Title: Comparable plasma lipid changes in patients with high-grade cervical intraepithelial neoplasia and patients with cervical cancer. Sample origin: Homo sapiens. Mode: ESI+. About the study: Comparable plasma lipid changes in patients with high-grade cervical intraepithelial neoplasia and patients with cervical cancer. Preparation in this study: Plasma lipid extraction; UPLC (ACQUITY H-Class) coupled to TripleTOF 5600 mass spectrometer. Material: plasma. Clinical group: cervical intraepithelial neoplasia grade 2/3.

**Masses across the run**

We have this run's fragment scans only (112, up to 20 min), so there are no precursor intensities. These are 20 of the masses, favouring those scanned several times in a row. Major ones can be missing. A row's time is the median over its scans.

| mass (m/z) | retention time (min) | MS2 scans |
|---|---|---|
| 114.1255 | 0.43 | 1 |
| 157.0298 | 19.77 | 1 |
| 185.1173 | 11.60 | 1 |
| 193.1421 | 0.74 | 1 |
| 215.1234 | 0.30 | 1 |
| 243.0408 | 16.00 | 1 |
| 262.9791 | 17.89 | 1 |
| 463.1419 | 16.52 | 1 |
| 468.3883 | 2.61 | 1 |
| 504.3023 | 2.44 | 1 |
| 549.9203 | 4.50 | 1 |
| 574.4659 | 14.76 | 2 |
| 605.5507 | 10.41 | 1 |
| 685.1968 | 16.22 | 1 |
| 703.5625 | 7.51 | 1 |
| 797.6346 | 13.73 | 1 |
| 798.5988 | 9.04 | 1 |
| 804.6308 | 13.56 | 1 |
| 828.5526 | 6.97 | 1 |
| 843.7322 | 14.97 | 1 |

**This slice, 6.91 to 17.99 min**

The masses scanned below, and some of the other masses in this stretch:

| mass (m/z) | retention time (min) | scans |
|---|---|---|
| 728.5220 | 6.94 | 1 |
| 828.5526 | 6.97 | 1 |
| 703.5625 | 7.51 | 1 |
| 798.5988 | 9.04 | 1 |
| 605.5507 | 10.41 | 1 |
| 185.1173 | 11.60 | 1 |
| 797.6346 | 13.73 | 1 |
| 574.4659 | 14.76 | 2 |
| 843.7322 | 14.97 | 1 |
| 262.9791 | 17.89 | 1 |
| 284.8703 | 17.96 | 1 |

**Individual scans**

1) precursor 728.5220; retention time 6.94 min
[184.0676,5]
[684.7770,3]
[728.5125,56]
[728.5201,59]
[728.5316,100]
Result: Ion formula probably C40H75NO8P+. This scan alone may not settle the call.

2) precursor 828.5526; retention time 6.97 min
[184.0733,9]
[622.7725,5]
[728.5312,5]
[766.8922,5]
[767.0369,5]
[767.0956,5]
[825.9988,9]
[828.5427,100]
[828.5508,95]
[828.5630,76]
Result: C48H79NO8P+; most likely C48H78NO8P as [M+H]+. No structure assigned.

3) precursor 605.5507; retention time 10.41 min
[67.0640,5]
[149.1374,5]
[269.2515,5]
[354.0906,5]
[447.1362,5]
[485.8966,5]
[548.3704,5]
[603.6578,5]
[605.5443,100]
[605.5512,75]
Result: Ion formula probably C39H73O4+.

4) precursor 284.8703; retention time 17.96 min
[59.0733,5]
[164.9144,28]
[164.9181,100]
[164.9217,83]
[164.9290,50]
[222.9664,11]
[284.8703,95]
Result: Reads as inorganic or metal-containing ion. (p = 0.65)

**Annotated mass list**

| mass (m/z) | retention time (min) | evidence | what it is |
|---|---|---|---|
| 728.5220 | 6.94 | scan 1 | tentatively C40H75NO8P+ |
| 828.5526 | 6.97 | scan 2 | probably C48H78NO8P [M+H]+ |
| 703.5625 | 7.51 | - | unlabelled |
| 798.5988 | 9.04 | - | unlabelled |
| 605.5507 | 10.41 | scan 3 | tentatively C39H73O4+ |
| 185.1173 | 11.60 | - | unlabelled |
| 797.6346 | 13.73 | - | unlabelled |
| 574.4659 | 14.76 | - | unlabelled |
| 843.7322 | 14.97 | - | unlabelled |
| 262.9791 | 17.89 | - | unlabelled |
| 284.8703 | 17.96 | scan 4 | probably an inorganic or metal-containing ion |